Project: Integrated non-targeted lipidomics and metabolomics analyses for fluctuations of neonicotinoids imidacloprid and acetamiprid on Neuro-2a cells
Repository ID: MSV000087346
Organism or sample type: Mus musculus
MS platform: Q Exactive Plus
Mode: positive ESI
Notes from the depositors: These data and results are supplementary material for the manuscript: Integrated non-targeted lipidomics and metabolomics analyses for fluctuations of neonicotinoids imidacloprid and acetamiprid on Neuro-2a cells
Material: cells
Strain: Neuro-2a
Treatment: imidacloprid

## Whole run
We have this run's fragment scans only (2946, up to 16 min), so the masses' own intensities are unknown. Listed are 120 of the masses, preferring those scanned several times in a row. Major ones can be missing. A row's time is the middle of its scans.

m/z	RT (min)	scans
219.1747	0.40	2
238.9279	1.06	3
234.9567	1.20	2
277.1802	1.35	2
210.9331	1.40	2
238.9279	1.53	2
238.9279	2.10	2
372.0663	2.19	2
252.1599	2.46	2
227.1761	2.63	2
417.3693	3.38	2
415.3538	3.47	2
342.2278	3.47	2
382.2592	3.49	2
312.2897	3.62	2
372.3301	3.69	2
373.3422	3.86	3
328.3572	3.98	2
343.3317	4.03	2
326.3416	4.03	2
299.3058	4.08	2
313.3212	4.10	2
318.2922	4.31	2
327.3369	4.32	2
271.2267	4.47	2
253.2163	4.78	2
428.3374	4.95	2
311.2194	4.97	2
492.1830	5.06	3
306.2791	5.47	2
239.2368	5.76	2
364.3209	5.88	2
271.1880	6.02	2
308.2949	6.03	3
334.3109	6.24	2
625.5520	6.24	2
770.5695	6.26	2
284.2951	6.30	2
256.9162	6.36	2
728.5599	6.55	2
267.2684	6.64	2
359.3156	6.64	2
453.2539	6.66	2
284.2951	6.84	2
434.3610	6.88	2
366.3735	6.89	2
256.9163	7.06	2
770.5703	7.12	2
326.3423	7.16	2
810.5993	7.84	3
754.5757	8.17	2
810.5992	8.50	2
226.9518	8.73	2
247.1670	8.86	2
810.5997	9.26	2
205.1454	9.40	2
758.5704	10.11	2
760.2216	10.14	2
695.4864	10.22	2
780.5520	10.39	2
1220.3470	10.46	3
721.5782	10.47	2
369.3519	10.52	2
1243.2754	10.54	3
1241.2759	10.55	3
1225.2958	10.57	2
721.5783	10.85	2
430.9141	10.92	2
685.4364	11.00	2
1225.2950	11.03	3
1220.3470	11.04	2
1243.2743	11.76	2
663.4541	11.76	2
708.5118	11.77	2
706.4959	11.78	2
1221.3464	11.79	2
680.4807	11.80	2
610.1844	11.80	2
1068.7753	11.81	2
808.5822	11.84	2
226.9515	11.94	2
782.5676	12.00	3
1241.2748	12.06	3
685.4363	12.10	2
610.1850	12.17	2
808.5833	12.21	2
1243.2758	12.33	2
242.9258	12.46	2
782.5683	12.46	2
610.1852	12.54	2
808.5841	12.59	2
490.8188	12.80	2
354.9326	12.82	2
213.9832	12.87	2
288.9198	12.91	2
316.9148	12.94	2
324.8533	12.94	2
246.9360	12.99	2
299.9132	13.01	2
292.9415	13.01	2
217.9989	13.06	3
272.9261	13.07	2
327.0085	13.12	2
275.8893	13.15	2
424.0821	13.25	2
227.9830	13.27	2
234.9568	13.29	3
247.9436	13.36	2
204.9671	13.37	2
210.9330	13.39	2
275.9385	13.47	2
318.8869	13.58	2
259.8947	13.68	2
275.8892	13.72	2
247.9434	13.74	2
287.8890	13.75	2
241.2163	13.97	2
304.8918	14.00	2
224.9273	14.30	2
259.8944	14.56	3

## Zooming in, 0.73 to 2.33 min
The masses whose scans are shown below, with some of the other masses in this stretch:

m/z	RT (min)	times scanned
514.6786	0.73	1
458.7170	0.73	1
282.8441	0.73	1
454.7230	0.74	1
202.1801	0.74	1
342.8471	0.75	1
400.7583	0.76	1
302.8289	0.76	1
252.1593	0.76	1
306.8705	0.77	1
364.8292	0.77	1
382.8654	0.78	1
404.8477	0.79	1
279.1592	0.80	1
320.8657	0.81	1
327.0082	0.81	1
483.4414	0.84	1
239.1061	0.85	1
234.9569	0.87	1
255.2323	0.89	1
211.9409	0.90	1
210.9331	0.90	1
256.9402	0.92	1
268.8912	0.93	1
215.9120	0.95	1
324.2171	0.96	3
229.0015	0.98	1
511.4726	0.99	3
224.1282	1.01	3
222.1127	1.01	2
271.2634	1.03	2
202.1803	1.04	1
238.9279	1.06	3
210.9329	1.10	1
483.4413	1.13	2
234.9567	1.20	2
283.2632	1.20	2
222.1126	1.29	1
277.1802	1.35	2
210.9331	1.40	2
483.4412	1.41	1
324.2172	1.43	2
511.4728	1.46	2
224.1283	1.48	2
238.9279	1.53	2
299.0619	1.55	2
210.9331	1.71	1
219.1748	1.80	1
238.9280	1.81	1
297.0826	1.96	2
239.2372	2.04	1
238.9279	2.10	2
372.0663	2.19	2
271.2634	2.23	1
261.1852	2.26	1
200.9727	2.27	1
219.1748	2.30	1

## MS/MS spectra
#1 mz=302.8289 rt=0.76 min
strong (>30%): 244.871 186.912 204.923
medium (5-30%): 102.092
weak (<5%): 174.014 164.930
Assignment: Likely inorganic or metal-containing ion. Estimated probability 0.80.

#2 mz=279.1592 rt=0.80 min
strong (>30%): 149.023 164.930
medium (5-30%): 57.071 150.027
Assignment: Likely formula C16H22O4 ([M+H]+, ion C16H23O4+). Estimated probability 0.88. Likely class: Benzene and substituted derivatives. This scan alone may not settle the call.
Structure candidates for C16H22O4 [M+H]+, most likely first:
  Dibutyl phthalate, CCCCOC(=O)c1ccccc1C(=O)OCCCC 21%
  Diisobutyl phthalate, CC(C)COC(=O)c1ccccc1C(=O)OCC(C)C 7%
  not listed 72%
Annotated peaks:
  149.023: C8H5O3+ (loss of C8H18O)
  57.071: C4H9+

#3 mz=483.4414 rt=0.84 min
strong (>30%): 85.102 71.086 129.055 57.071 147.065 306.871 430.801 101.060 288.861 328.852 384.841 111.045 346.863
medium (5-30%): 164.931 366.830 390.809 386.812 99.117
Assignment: Likely formula C30H58O4 ([M+H]+, ion C30H59O4+). Estimated probability 0.95.
Structure candidates for C30H58O4 [M+H]+, most likely first:
  bis(10-methylundecyl) hexanedioate, CC(C)CCCCCCCCCOC(=O)CCCCC(=O)OCCCCCCCCCC(C)C 20%
  didodecyl hexanedioate, CCCCCCCCCCCCOC(=O)CCCCC(=O)OCCCCCCCCCCCC 6%
  bis(2-butyloctyl) hexanedioate, CCCCCCC(CCCC)COC(=O)CCCCC(=O)OCC(CCCC)CCCCCC 5%
  not listed 69%
Annotated peaks:
  147.065: C6H11O4+
  129.055: C6H9O3+
  111.045: C6H7O2+
  101.060: C5H9O2+
  99.117: C7H15+
  85.102: C6H13+
  71.086: C5H11+
  57.071: C4H9+

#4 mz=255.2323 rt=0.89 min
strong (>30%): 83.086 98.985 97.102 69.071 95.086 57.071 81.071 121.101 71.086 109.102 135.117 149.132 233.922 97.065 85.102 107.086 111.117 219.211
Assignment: Composition C16H31O2+; not identified further. Estimated probability 1.00.
Annotated peaks:
  219.211: C16H27+ (loss of 2 H2O)
  135.117: C10H15+
  121.101: C9H13+
  111.117: C8H15+ (loss of C8H16O2)
  109.102: C8H13+ (loss of C8H18O2)
  107.086: C8H11+
  97.102: C7H13+ (loss of C9H18O2)
  97.065: C6H9O+ (loss of C10H22O)
  95.086: C7H11+ (loss of C9H20O2)
  85.102: C6H13+ (loss of C10H18O2)
  83.086: C6H11+ (loss of C10H20O2)
  81.071: C6H9+ (loss of C10H22O2)
  71.086: C5H11+ (loss of C11H20O2)
  69.071: C5H9+ (loss of C11H22O2)
  57.071: C4H9+ (loss of C12H22O2)

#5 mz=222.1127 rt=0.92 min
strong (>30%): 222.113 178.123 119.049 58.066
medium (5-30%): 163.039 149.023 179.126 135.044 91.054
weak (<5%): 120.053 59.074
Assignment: Composition C12H16NO3+; not identified further. Estimated probability 1.00.
Structure candidates for C12H16NO3 [M]+, most likely first:
  C[N+](C)(C)CC(=O)c1ccc(C(=O)O)cc1 (in silico) 9%
  C[N+](C)(C)C(C(=O)O)C(=O)c1ccccc1 (in silico) 7%
  not listed 84%
Annotated peaks:
  222.113: precursor
  178.123: C11H16NO+ (loss of CO2)
  163.039: C9H7O3+ (loss of C3H9N)
  149.023: C8H5O3+ (loss of C4H11N)
  135.044: C8H7O2+ (loss of C4H9NO)
  119.049: C8H7O+ (loss of C4H9NO2)
  91.054: C7H7+ (loss of C5H9NO3)
  58.066: C3H8N+ (loss of C9H8O3)

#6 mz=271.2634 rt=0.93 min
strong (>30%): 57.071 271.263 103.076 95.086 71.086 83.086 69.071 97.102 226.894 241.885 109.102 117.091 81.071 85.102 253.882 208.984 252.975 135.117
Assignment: Composition C17H35O2+; not identified further. Estimated probability 1.00.
Structure candidates for C17H34O2 [M+H]+, most likely first:
  Methyl hexadecanoate, CCCCCCCCCCCCCCCC(=O)OC 7%
  not listed 93%
Annotated peaks:
  271.263: precursor
  135.117: C10H15+
  117.091: C6H13O2+ (loss of C11H22)
  109.102: C8H13+
  103.076: C5H11O2+ (loss of C12H24)
  97.102: C7H13+ (loss of C10H22O2)
  95.086: C7H11+
  85.102: C6H13+ (loss of C11H22O2)
  83.086: C6H11+ (loss of C11H24O2)
  81.071: C6H9+
  71.086: C5H11+
  69.071: C5H9+
  57.071: C4H9+

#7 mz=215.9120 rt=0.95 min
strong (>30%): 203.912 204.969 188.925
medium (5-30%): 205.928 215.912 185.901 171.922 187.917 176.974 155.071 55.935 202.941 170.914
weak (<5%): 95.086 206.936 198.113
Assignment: Likely inorganic or metal-containing ion. Estimated probability 0.80.

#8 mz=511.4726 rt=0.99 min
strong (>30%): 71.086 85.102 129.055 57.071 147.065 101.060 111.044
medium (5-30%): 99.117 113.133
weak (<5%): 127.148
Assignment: Composition C32H63O4+; not identified further. Estimated probability 0.98.
Annotated peaks:
  147.065: C6H11O4+
  129.055: C6H9O3+
  127.148: C9H19+
  113.133: C8H17+
  111.044: C6H7O2+
  101.060: C5H9O2+
  99.117: C7H15+
  85.102: C6H13+
  71.086: C5H11+
  57.071: C4H9+

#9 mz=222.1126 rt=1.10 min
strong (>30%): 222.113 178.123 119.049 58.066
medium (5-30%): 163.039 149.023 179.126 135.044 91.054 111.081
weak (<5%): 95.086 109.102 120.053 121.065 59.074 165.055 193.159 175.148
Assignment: Composition C12H16NO3+; not identified further. Estimated probability 1.00.
Annotated peaks:
  222.113: precursor
  178.123: C11H16NO+ (loss of CO2)
  165.055: C9H9O3+ (loss of C3H7N)
  163.039: C9H7O3+ (loss of C3H9N)
  149.023: C8H5O3+ (loss of C4H11N)
  135.044: C8H7O2+ (loss of C4H9NO)
  121.065: C8H9O+ (loss of C4H7NO2)
  119.049: C8H7O+ (loss of C4H9NO2)
  111.081: C7H11O+ (loss of C5H5NO2)
  109.102: C8H13+ (loss of C4H3NO3)
  95.086: C7H11+ (loss of C5H5NO3)
  91.054: C7H7+ (loss of C5H9NO3)
  58.066: C3H8N+ (loss of C9H8O3)

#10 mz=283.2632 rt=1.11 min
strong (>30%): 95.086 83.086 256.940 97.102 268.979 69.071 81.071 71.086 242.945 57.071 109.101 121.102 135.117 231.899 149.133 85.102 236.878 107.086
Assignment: Composition C18H35O2+; not identified further. Estimated probability 1.00.
Annotated peaks:
  149.133: C11H17+
  135.117: C10H15+
  121.102: C9H13+
  109.101: C8H13+ (loss of C10H22O2)
  107.086: C8H11+
  97.102: C7H13+ (loss of C11H22O2)
  95.086: C7H11+ (loss of C11H24O2)
  85.102: C6H13+ (loss of C12H22O2)
  83.086: C6H11+
  81.071: C6H9+
  71.086: C5H11+
  69.071: C5H9+
  57.071: C4H9+

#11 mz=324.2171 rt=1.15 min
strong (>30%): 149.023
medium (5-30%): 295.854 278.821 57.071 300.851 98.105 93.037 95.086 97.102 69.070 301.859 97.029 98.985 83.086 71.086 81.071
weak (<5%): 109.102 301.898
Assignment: Likely formula C18H26O4 ([M+NH4]+, ion C18H30NO4+). Estimated probability 0.93. Likely class: Benzene and substituted derivatives.
Structure candidates for C18H26O4 [M+NH4]+, most likely first:
  Decyl hydrogen phthalate, CCCCCCCCCCOC(=O)c1ccccc1C(=O)O 6%
  Dipentyl phthalate, CCCCCOC(=O)c1ccccc1C(=O)OCCCCC 5%
  Monoisodecyl phthalate, CC(C)CCCCCCCOC(=O)c1ccccc1C(=O)O 3%
  not listed 86%
Annotated peaks:
  149.023: C8H5O3+
  109.102: C8H13+
  97.102: C7H13+
  97.029: C5H5O2+
  95.086: C7H11+
  83.086: C6H11+
  81.071: C6H9+
  71.086: C5H11+
  69.070: C5H9+
  57.071: C4H9+

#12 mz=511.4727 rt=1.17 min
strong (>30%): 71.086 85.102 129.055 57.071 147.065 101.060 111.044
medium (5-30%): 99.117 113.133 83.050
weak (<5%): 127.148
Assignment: Composition C32H63O4+; not identified further. Estimated probability 0.98. Likely class: Fatty Acyls.
Annotated peaks:
  147.065: C6H11O4+
  129.055: C6H9O3+
  127.148: C9H19+
  113.133: C8H17+
  111.044: C6H7O2+
  101.060: C5H9O2+
  99.117: C7H15+
  85.102: C6H13+
  83.050: C5H7O+
  71.086: C5H11+
  57.071: C4H9+

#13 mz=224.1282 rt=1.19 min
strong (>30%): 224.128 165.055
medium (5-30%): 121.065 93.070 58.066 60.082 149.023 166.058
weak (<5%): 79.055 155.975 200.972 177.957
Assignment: Composition C12H18NO3+; not identified further. Estimated probability 1.00.
Annotated peaks:
  224.128: precursor
  165.055: C9H9O3+ (loss of C3H9N)
  121.065: C8H9O+ (loss of C4H9NO2)
  93.070: C7H9+ (loss of C5H9NO3)
  79.055: C6H7+ (loss of C6H11NO3)
  60.082: C3H10N+ (loss of C9H8O3)
  58.066: C3H8N+ (loss of C9H10O3)

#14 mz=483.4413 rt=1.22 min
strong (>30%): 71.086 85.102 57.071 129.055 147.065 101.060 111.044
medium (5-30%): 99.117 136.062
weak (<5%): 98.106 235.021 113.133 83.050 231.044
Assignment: Composition C30H59O4+; not identified further. Estimated probability 0.98. Likely class: Fatty Acyls.
Annotated peaks:
  147.065: C6H11O4+
  129.055: C6H9O3+
  113.133: C8H17+
  111.044: C6H7O2+
  101.060: C5H9O2+
  99.117: C7H15+
  85.102: C6H13+
  83.050: C5H7O+
  71.086: C5H11+
  57.071: C4H9+

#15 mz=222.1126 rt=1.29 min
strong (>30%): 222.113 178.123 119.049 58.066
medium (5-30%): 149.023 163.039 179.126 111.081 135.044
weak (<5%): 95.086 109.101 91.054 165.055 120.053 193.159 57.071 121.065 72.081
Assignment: Composition C12H16NO3+; not identified further. Estimated probability 1.00.
Annotated peaks:
  222.113: precursor
  178.123: C11H16NO+ (loss of CO2)
  165.055: C9H9O3+ (loss of C3H7N)
  163.039: C9H7O3+ (loss of C3H9N)
  149.023: C8H5O3+ (loss of C4H11N)
  135.044: C8H7O2+ (loss of C4H9NO)
  121.065: C8H9O+ (loss of C4H7NO2)
  119.049: C8H7O+ (loss of C4H9NO2)
  111.081: C7H11O+ (loss of C5H5NO2)
  109.101: C8H13+ (loss of C4H3NO3)
  95.086: C7H11+ (loss of C5H5NO3)
  91.054: C7H7+ (loss of C5H9NO3)
  72.081: C4H10N+ (loss of C8H6O3)
  58.066: C3H8N+ (loss of C9H8O3)
  57.071: C4H9+ (loss of C8H7NO3)

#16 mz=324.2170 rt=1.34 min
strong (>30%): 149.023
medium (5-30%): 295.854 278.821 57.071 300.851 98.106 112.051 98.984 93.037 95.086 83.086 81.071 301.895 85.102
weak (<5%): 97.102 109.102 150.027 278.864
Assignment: Likely formula C18H26O4 ([M+NH4]+, ion C18H30NO4+). Estimated probability 0.93. Likely class: Benzene and substituted derivatives.
Structure candidates for C18H26O4 [M+NH4]+, most likely first:
  Decyl hydrogen phthalate, CCCCCCCCCCOC(=O)c1ccccc1C(=O)O 6%
  Dipentyl phthalate, CCCCCOC(=O)c1ccccc1C(=O)OCCCCC 5%
  Monoisodecyl phthalate, CC(C)CCCCCCCOC(=O)c1ccccc1C(=O)O 3%
  not listed 86%
Annotated peaks:
  149.023: C8H5O3+
  109.102: C8H13+
  97.102: C7H13+
  95.086: C7H11+
  85.102: C6H13+
  83.086: C6H11+
  81.071: C6H9+
  57.071: C4H9+

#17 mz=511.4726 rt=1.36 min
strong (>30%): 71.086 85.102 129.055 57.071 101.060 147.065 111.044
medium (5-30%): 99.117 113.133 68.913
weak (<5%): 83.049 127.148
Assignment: Composition C32H63O4+; not identified further. Estimated probability 0.98. Likely class: Fatty Acyls.
Annotated peaks:
  147.065: C6H11O4+
  129.055: C6H9O3+
  127.148: C9H19+
  113.133: C8H17+
  111.044: C6H7O2+
  101.060: C5H9O2+
  99.117: C7H15+
  85.102: C6H13+
  83.049: C5H7O+
  71.086: C5H11+
  57.071: C4H9+

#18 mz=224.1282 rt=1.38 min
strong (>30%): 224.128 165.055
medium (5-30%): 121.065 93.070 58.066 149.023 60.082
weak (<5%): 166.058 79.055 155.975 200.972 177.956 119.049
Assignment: Composition C12H18NO3+; not identified further. Estimated probability 1.00.
Annotated peaks:
  224.128: precursor
  165.055: C9H9O3+ (loss of C3H9N)
  121.065: C8H9O+ (loss of C4H9NO2)
  119.049: C8H7O+ (loss of C4H11NO2)
  93.070: C7H9+ (loss of C5H9NO3)
  79.055: C6H7+ (loss of C6H11NO3)
  60.082: C3H10N+ (loss of C9H8O3)
  58.066: C3H8N+ (loss of C9H10O3)

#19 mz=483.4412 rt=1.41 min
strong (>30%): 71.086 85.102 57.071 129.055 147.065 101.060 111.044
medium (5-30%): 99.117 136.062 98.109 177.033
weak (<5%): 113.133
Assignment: Composition C30H59O4+; not identified further. Estimated probability 0.98.
Annotated peaks:
  147.065: C6H11O4+
  129.055: C6H9O3+
  113.133: C8H17+
  111.044: C6H7O2+
  101.060: C5H9O2+
  99.117: C7H15+
  85.102: C6H13+
  71.086: C5H11+
  57.071: C4H9+

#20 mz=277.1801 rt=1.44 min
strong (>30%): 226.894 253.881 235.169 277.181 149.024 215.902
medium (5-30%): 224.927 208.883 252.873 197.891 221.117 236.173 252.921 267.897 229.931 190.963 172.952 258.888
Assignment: Ion formula probably C17H25O3+. Some main peaks are unassigned, so the spectrum may be mixed.

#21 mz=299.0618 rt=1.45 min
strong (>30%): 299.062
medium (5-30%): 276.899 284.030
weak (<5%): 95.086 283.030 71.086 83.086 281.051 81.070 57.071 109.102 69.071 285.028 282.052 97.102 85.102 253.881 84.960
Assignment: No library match. No confident formula. Precursor loses H2O to 281.051. Small ions: 97.102 C7H13+, 95.086 C7H11+, 85.102 C6H13+, 83.086 C6H11+, 81.070 C6H9+, 71.086 C5H11+, 69.071 C5H9+, 57.071 C4H9+.

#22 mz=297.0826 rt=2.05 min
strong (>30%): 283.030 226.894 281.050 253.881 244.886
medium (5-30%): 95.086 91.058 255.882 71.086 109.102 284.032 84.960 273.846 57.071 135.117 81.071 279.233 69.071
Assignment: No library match. No confident formula. Small ions: 95.086 C7H11+, 81.071 C6H9+, 71.086 C5H11+, 69.071 C5H9+.

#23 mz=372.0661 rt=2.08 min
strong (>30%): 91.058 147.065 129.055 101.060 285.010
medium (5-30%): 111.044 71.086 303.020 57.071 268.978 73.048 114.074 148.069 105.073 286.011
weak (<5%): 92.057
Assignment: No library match. Formula candidates: C15H19NO6PS+, score 0.61. The first would be C15H18NO6PS as [M+H]+. Assuming C15H19NO6PS+: assigned product ions: 129.055 C6H9O3+, 111.044 C6H7O2+, 105.073 C5H13S+, 101.060 C5H9O2+, 91.058 C4H11S+, 71.086 C5H11+, 57.071 C4H9+.

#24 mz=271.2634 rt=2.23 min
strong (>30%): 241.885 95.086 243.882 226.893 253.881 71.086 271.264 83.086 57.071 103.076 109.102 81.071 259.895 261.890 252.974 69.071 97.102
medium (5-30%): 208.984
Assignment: Likely formula C17H34O2 ([M+H]+, ion C17H35O2+). Estimated probability 0.97.
Annotated peaks:
  271.264: precursor
  109.102: C8H13+
  103.076: C5H11O2+ (loss of C12H24)
  97.102: C7H13+ (loss of C10H22O2)
  95.086: C7H11+
  83.086: C6H11+ (loss of C11H24O2)
  81.071: C6H9+
  71.086: C5H11+
  69.071: C5H9+
  57.071: C4H9+

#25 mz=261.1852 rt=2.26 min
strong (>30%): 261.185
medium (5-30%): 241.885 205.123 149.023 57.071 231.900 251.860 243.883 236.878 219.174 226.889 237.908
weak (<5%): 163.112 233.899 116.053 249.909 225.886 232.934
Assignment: Ion formula probably C17H25O2+. The call may need more than this one scan.

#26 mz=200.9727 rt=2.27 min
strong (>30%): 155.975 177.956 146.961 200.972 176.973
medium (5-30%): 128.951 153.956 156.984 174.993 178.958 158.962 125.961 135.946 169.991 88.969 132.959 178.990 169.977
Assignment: Likely inorganic or metal-containing ion. Estimated probability 0.80.

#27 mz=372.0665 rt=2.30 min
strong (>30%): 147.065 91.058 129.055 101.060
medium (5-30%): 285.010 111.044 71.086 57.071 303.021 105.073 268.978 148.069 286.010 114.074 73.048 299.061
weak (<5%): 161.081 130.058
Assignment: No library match. Formula candidates: C15H19NO6PS+, score 0.77. The first would be C15H18NO6PS as [M+H]+. Assuming C15H19NO6PS+: fragments: 129.055 C6H9O3+, 111.044 C6H7O2+, 105.073 C5H13S+, 101.060 C5H9O2+, 91.058 C4H11S+, 71.086 C5H11+, 57.071 C4H9+.

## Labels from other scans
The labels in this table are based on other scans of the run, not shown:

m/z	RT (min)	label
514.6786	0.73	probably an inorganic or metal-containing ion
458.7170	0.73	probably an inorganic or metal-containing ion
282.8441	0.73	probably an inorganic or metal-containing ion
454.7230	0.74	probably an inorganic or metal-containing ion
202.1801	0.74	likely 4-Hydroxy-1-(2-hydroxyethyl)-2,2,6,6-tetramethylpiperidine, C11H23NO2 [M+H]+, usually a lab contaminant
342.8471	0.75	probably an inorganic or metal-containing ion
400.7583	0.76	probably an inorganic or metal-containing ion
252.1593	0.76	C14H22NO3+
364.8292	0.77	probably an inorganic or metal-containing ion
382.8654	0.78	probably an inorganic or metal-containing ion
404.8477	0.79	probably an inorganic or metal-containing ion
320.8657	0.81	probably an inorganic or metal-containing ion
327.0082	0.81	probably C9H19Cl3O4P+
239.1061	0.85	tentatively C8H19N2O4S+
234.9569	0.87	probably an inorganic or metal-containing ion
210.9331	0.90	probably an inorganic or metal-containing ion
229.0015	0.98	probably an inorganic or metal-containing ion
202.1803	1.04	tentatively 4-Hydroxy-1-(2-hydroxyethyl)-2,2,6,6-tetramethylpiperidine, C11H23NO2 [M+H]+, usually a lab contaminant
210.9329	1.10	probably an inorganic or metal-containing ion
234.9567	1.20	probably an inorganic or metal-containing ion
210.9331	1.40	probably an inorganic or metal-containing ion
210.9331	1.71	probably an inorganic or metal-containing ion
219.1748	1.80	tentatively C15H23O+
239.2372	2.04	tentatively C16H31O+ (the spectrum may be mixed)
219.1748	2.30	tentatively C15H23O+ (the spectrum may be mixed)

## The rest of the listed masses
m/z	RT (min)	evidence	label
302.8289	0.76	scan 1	probably an inorganic or metal-containing ion
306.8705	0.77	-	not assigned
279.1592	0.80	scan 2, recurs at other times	probably C16H22O4 [M+H]+ (perhaps background, or a peak's tail)
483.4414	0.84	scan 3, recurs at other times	probably C30H58O4 [M+H]+ (perhaps background, or a peak's tail)
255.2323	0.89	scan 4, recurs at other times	C16H31O2+ (perhaps background, or a peak's tail)
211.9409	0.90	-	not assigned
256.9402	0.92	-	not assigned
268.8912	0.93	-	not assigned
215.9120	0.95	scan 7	probably an inorganic or metal-containing ion
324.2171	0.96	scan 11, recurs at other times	probably C18H26O4 [M+NH4]+ (perhaps background, or a peak's tail)
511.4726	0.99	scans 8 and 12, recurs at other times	C32H63O4+ (perhaps background, or a peak's tail)
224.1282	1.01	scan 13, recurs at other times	C12H18NO3+ (perhaps background, or a peak's tail)
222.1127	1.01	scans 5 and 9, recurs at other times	C12H16NO3+ (perhaps background, or a peak's tail)
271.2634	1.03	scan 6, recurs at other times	C17H35O2+ (perhaps background, or a peak's tail)
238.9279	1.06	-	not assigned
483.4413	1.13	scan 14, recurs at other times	C30H59O4+ (perhaps background, or a peak's tail)
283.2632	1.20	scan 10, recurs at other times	C18H35O2+ (perhaps background, or a peak's tail)
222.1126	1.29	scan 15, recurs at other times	C12H16NO3+ (perhaps background, or a peak's tail)
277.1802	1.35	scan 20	tentatively C17H25O3+ (the spectrum may be mixed)
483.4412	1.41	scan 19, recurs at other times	C30H59O4+ (perhaps background, or a peak's tail)
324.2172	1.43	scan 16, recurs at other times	probably C18H26O4 [M+NH4]+ (perhaps background, or a peak's tail)
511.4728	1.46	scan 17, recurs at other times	C32H63O4+ (perhaps background, or a peak's tail)
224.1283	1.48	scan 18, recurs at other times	C12H18NO3+ (perhaps background, or a peak's tail)
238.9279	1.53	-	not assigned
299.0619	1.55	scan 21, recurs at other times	not assigned (perhaps background, or a peak's tail)
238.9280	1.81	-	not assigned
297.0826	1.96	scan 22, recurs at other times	not assigned (perhaps background, or a peak's tail)
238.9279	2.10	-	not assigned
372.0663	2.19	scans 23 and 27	not assigned
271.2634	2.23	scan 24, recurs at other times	probably C17H34O2 [M+H]+ (perhaps background, or a peak's tail)
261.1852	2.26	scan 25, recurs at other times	tentatively C17H25O2+ (perhaps background, or a peak's tail)
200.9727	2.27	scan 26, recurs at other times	probably an inorganic or metal-containing ion (perhaps background, or a peak's tail)